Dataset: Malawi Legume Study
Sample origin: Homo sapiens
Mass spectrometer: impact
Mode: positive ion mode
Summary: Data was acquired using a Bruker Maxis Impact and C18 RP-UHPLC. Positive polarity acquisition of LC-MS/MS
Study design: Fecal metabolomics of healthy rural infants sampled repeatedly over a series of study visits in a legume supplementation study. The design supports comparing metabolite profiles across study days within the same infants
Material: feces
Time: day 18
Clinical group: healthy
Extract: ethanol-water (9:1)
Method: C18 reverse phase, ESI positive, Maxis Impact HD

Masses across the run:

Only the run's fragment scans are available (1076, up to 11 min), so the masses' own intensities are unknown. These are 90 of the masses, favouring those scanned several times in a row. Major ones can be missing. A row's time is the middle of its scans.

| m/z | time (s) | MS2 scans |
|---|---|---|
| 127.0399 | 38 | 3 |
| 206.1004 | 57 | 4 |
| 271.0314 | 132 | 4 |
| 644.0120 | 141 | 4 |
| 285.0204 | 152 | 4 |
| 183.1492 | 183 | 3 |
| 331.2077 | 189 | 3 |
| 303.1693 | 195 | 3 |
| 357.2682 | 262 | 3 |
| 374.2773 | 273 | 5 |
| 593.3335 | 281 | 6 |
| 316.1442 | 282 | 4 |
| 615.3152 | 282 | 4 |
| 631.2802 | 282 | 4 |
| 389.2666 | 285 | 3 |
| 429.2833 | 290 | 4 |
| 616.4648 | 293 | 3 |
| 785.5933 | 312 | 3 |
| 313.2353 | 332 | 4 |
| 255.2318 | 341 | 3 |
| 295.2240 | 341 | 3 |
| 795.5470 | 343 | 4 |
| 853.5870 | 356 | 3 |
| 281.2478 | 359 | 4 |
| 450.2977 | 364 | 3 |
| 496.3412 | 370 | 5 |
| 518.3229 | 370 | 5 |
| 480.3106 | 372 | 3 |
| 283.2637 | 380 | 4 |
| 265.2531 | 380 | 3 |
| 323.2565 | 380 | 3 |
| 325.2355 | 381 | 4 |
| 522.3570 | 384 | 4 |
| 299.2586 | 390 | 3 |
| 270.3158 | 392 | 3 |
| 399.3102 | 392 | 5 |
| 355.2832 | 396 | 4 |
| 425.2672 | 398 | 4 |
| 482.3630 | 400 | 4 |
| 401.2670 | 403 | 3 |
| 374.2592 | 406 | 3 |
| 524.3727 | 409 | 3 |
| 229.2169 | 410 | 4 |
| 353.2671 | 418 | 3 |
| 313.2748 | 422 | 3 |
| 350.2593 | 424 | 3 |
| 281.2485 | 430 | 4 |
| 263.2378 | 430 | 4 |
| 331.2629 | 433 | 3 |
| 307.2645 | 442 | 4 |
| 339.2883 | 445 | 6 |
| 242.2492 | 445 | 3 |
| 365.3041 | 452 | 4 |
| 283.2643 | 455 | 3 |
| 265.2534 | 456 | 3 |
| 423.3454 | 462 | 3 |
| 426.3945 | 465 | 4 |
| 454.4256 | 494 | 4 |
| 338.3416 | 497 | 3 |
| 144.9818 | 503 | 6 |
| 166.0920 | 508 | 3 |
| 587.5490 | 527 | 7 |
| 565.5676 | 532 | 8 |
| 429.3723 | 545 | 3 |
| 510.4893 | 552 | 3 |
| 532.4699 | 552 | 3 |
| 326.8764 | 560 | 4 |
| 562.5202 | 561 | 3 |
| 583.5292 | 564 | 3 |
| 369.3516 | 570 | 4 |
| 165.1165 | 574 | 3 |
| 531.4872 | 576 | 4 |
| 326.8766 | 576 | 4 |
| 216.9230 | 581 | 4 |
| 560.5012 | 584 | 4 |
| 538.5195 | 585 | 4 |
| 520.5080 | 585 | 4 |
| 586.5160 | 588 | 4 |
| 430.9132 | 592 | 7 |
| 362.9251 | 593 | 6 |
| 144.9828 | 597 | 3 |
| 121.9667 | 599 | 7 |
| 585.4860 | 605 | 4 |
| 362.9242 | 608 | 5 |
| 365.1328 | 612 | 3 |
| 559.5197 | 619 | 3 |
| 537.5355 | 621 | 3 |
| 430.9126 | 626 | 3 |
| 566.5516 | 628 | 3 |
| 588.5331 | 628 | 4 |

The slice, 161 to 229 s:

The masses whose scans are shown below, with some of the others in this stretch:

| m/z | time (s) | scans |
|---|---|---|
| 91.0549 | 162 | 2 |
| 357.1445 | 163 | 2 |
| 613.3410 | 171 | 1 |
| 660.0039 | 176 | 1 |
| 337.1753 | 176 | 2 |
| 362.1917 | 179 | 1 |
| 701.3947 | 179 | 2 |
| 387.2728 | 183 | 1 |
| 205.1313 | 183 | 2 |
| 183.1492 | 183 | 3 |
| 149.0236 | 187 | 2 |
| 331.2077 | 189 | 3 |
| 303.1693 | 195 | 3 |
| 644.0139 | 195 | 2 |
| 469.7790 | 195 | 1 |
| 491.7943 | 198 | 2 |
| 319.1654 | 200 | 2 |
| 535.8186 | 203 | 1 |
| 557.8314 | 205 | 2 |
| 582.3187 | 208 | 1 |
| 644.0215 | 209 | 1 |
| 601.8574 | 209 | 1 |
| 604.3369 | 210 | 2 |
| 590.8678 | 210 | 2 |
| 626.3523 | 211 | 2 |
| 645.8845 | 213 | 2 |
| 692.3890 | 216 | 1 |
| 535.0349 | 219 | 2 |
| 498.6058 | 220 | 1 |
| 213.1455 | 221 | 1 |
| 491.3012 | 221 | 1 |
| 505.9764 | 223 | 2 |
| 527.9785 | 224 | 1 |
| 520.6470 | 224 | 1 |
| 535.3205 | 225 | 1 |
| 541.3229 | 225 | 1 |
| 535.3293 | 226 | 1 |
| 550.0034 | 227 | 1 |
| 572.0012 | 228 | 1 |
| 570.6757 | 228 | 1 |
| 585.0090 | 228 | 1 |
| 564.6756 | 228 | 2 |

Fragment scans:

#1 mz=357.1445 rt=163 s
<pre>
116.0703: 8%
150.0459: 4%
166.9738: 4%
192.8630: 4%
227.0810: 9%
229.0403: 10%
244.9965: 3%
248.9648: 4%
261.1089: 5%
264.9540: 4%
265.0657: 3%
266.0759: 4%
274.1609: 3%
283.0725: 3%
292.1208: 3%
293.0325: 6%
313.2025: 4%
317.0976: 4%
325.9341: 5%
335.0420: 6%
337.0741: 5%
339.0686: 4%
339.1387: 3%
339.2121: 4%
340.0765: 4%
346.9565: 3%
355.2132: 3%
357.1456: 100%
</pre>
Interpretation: Best ion formula, uncertain: C19H21N2O5+. This scan alone may not settle the call.

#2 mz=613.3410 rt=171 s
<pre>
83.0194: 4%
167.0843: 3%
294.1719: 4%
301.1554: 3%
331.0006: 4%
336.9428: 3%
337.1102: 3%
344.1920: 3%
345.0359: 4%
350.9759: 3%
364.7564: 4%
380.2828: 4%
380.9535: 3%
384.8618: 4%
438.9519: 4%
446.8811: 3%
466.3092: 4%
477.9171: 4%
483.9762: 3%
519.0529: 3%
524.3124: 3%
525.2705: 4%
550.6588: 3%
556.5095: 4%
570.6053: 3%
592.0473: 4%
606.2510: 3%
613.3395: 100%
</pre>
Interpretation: Best ion formula, uncertain: C26H54NaO14+. Another ion of the same compound would help confirm this.

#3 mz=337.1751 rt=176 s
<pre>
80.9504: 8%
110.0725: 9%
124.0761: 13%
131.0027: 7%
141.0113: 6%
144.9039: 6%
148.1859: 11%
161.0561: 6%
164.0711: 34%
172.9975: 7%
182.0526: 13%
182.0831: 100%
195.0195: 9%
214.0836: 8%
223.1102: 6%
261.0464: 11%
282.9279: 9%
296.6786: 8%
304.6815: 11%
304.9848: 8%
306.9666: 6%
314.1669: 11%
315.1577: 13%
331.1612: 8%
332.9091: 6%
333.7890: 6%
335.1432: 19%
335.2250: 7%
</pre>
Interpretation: C17H25N2O5+; most likely C17H24N2O5 as [M+H]+. No structure assigned. This scan alone may not settle the call. Confidence 0.73.
Fragment ions: 223.1102 C11H15N2O3+; 182.0831 C9H12NO3+; 164.0711 C9H10NO2+; 161.0561 C5H9N2O4+; 124.0761 C7H10NO+

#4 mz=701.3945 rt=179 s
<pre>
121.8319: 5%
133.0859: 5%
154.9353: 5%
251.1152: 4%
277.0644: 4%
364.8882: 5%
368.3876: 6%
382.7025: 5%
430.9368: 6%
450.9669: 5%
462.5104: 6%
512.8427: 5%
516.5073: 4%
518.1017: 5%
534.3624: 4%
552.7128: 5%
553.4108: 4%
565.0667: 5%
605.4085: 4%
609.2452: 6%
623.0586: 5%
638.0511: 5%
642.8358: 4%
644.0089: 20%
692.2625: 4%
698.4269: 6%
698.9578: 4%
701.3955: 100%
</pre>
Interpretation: Best ion formula, uncertain: C30H62NaO16+. Another ion of the same compound would help confirm this.

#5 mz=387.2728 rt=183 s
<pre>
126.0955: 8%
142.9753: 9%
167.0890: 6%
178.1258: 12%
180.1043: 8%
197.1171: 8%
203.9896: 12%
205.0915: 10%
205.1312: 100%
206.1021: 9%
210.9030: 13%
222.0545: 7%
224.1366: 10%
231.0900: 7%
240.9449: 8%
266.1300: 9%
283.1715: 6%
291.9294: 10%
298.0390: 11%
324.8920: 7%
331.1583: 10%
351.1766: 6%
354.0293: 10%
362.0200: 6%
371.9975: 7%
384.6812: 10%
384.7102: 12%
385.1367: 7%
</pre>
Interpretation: Best ion formula, uncertain: C20H36N4NaO2+. This scan alone may not settle the call. Confidence 0.76.
Fragment ions: 224.1366 C9H19N3NaO2+; 205.1312 C10H18N2NaO+

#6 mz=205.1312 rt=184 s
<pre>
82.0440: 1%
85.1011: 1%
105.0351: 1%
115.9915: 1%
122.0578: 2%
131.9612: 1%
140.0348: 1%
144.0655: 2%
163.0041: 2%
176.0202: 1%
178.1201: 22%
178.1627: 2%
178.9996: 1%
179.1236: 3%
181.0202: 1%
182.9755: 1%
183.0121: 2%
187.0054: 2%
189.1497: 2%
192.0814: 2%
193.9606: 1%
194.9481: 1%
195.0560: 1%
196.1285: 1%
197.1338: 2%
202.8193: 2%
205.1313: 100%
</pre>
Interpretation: Ion formula C10H18N2NaO+; adduct and structure open. This scan alone may not settle the call. Confidence 0.93.
Fragment ions: 205.1313 C10H18N2NaO+ precursor; 178.1201 C9H17NNaO+ (loss of HCN); 122.0578 C5H9NNaO+ (loss of C5H9N); 85.1011 C6H13+

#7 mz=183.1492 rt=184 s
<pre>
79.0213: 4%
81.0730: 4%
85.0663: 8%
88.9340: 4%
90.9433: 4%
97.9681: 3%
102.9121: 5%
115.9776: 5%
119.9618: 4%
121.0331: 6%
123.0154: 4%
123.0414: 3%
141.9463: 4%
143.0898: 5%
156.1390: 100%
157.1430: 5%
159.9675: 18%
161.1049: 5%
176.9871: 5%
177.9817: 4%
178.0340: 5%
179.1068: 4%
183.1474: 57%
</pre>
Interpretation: Losses from the precursor: HCN to 156.1390. By mass alone: 85.0663 C5H9O+. No formula scored well. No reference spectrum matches.

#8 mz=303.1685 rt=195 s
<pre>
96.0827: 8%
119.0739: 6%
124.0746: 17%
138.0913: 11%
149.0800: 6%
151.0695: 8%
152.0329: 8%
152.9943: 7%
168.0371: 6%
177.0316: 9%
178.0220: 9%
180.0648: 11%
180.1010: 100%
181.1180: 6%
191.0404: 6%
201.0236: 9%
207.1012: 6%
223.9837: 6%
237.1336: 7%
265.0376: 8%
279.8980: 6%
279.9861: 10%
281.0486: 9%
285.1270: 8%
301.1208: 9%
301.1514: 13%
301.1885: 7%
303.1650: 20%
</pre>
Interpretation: Best ion formula, uncertain: C17H23N2O3+. This scan alone may not settle the call.

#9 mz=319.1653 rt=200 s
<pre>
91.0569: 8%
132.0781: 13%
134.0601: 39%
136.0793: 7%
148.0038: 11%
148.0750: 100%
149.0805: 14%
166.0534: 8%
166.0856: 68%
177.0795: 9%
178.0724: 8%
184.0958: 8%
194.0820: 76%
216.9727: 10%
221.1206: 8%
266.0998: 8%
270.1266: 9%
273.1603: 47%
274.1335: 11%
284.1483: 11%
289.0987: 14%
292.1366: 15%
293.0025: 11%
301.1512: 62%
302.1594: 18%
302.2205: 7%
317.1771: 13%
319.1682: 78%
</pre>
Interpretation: C17H23N2O4+; most likely C17H22N2O4 as [M+H]+. No structure assigned. Confidence 0.89.
Fragment ions: 319.1682 C17H23N2O4+ precursor; 274.1335 C15H18N2O3+•; 273.1603 C16H21N2O2+ (loss of CH2O2); 194.0820 C10H12NO3+; 166.0856 C9H12NO2+; 148.0750 C9H10NO+; 134.0601 C8H8NO+

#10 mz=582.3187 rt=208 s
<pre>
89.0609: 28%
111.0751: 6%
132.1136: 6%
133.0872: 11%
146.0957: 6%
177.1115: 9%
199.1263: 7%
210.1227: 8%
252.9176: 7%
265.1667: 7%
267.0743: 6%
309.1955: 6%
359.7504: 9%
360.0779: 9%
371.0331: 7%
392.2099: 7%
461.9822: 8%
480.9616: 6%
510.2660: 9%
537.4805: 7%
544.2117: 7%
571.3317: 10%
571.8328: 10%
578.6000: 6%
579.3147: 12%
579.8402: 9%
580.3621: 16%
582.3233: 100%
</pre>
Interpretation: By mass alone: 132.1136 C5H14N3O+, 89.0609 C4H9O2+. No formula scored well. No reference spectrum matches.

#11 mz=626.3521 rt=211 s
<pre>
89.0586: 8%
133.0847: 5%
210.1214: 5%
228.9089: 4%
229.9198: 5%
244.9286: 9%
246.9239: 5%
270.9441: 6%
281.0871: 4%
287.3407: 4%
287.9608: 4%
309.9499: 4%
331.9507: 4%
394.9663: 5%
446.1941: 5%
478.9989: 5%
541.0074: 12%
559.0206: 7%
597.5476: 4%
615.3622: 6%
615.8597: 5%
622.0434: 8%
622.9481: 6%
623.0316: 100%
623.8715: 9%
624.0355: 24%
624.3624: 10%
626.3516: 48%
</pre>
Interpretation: Best ion formula, uncertain: C30H53NNaO11+. Another ion of the same compound would help confirm this. Much of the strong signal is not assigned to this ion.

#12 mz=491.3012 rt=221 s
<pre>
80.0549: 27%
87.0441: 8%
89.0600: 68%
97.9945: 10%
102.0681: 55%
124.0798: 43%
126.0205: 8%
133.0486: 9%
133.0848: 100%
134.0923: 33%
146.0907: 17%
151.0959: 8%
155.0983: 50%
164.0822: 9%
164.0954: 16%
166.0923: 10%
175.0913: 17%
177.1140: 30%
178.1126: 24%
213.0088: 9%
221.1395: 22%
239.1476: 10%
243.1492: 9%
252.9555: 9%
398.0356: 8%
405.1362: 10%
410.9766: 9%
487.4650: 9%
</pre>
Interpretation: By mass alone: 89.0600 C4H9O2+, 87.0441 C4H7O2+. No formula scored well. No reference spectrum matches.

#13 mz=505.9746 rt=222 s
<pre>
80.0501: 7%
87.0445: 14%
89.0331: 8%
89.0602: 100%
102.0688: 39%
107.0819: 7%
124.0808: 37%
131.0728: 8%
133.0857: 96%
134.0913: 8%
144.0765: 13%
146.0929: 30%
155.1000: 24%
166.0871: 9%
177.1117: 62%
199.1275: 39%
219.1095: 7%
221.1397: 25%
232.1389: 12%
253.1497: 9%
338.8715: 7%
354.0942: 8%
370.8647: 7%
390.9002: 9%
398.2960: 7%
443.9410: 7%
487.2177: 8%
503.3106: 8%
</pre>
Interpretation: By mass alone: 144.0765 C5H10N3O2+, 89.0602 C4H9O2+, 87.0445 C4H7O2+, 80.0501 C5H6N+. No formula scored well. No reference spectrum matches.

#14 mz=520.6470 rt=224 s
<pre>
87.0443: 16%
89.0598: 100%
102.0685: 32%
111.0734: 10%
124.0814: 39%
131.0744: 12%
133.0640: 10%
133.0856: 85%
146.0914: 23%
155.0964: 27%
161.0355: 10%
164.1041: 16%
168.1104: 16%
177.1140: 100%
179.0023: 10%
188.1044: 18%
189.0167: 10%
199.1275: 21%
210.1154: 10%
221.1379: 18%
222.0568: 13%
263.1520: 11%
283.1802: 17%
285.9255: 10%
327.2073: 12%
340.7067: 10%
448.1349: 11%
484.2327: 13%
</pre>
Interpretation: By mass alone: 89.0598 C4H9O2+, 87.0443 C4H7O2+. No formula scored well. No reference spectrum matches.

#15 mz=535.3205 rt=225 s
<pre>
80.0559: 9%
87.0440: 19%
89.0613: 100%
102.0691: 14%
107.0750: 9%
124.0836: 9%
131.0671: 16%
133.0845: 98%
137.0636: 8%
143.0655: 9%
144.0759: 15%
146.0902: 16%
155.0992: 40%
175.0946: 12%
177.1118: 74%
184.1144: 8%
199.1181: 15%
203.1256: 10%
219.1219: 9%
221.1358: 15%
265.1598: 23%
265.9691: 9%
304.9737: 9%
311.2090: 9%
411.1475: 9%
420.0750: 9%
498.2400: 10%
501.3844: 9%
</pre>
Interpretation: By mass alone: 87.0440 C4H7O2+. No formula scored well. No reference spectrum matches.

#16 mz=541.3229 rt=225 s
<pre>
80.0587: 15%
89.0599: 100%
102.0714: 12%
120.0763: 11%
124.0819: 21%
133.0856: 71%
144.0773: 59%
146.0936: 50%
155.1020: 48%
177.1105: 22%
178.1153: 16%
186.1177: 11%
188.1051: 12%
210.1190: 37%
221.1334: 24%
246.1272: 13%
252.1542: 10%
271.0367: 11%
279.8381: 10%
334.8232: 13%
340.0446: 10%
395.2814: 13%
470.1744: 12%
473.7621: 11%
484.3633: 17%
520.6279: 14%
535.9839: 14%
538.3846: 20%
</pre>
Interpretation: Best ion formula, uncertain: C25H49O12+.

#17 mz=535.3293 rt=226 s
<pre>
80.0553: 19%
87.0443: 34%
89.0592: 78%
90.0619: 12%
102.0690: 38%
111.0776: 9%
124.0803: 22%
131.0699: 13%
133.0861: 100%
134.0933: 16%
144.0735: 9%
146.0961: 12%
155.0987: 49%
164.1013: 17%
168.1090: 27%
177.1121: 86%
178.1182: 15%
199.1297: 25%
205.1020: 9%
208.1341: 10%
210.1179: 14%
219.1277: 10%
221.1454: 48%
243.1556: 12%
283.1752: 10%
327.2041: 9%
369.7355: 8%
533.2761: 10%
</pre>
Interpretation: By mass alone: 89.0592 C4H9O2+, 87.0443 C4H7O2+. No formula scored well. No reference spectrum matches.

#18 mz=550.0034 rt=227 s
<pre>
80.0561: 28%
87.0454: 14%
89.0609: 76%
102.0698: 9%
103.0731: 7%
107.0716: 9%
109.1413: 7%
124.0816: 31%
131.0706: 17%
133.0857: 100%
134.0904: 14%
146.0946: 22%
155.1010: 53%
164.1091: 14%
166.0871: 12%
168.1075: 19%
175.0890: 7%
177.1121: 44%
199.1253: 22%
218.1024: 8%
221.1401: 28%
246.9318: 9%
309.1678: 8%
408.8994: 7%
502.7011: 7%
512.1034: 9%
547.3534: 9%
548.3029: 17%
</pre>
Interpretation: By mass alone: 89.0609 C4H9O2+, 87.0454 C4H7O2+. No formula scored well. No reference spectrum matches.

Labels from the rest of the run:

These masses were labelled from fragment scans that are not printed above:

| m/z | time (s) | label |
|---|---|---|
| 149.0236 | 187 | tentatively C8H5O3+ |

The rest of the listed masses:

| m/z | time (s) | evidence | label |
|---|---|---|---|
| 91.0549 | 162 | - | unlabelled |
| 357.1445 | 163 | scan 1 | tentatively C19H21N2O5+ |
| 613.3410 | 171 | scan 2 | tentatively C26H54NaO14+ |
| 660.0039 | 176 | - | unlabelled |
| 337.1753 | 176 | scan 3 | probably C17H24N2O5 [M+H]+ |
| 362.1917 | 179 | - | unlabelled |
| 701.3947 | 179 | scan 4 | tentatively C30H62NaO16+ |
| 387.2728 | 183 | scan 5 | tentatively C20H36N4NaO2+ |
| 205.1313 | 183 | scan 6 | probably C10H18N2NaO+ |
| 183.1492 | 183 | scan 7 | unlabelled |
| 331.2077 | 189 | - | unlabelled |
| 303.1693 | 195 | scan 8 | tentatively C17H23N2O3+ |
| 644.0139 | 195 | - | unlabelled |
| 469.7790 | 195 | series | likely an ethoxylated polymer, one of a series 44.026 Da apart in neutral mass |
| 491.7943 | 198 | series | likely an ethoxylated polymer, one of a series 44.026 Da apart in neutral mass |
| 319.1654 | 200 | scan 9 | probably C17H22N2O4 [M+H]+ |
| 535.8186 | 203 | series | likely an ethoxylated polymer, one of a series 44.026 Da apart in neutral mass |
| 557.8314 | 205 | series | likely an ethoxylated polymer, one of a series 44.026 Da apart in neutral mass |
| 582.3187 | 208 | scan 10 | unlabelled |
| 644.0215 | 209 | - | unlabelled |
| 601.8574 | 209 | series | likely an ethoxylated polymer, one of a series 44.026 Da apart in neutral mass |
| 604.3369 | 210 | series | likely an ethoxylated polymer, one of a series 44.026 Da apart in neutral mass |
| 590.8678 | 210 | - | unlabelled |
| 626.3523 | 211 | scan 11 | tentatively C30H53NNaO11+ (the spectrum may be mixed), in a PEG-type series, so probably a contaminant |
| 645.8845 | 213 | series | likely an ethoxylated polymer, one of a series 44.026 Da apart in neutral mass |
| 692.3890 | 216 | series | likely an ethoxylated polymer, one of a series 44.026 Da apart in neutral mass |
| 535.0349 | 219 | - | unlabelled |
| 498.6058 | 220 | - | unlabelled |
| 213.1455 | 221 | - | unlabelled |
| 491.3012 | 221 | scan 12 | unlabelled |
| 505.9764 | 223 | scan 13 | unlabelled |
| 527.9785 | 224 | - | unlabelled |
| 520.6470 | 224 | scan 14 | unlabelled |
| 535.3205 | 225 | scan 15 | unlabelled |
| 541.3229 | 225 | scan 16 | tentatively C25H49O12+ |
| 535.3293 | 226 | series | likely an ethoxylated polymer, one of a series 44.026 Da apart in neutral mass |
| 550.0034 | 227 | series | likely an ethoxylated polymer, one of a series 44.026 Da apart in neutral mass |
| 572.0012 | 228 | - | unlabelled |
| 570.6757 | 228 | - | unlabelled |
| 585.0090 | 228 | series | likely an ethoxylated polymer, one of a series 44.026 Da apart in neutral mass |
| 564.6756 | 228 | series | likely an ethoxylated polymer, one of a series 44.026 Da apart in neutral mass |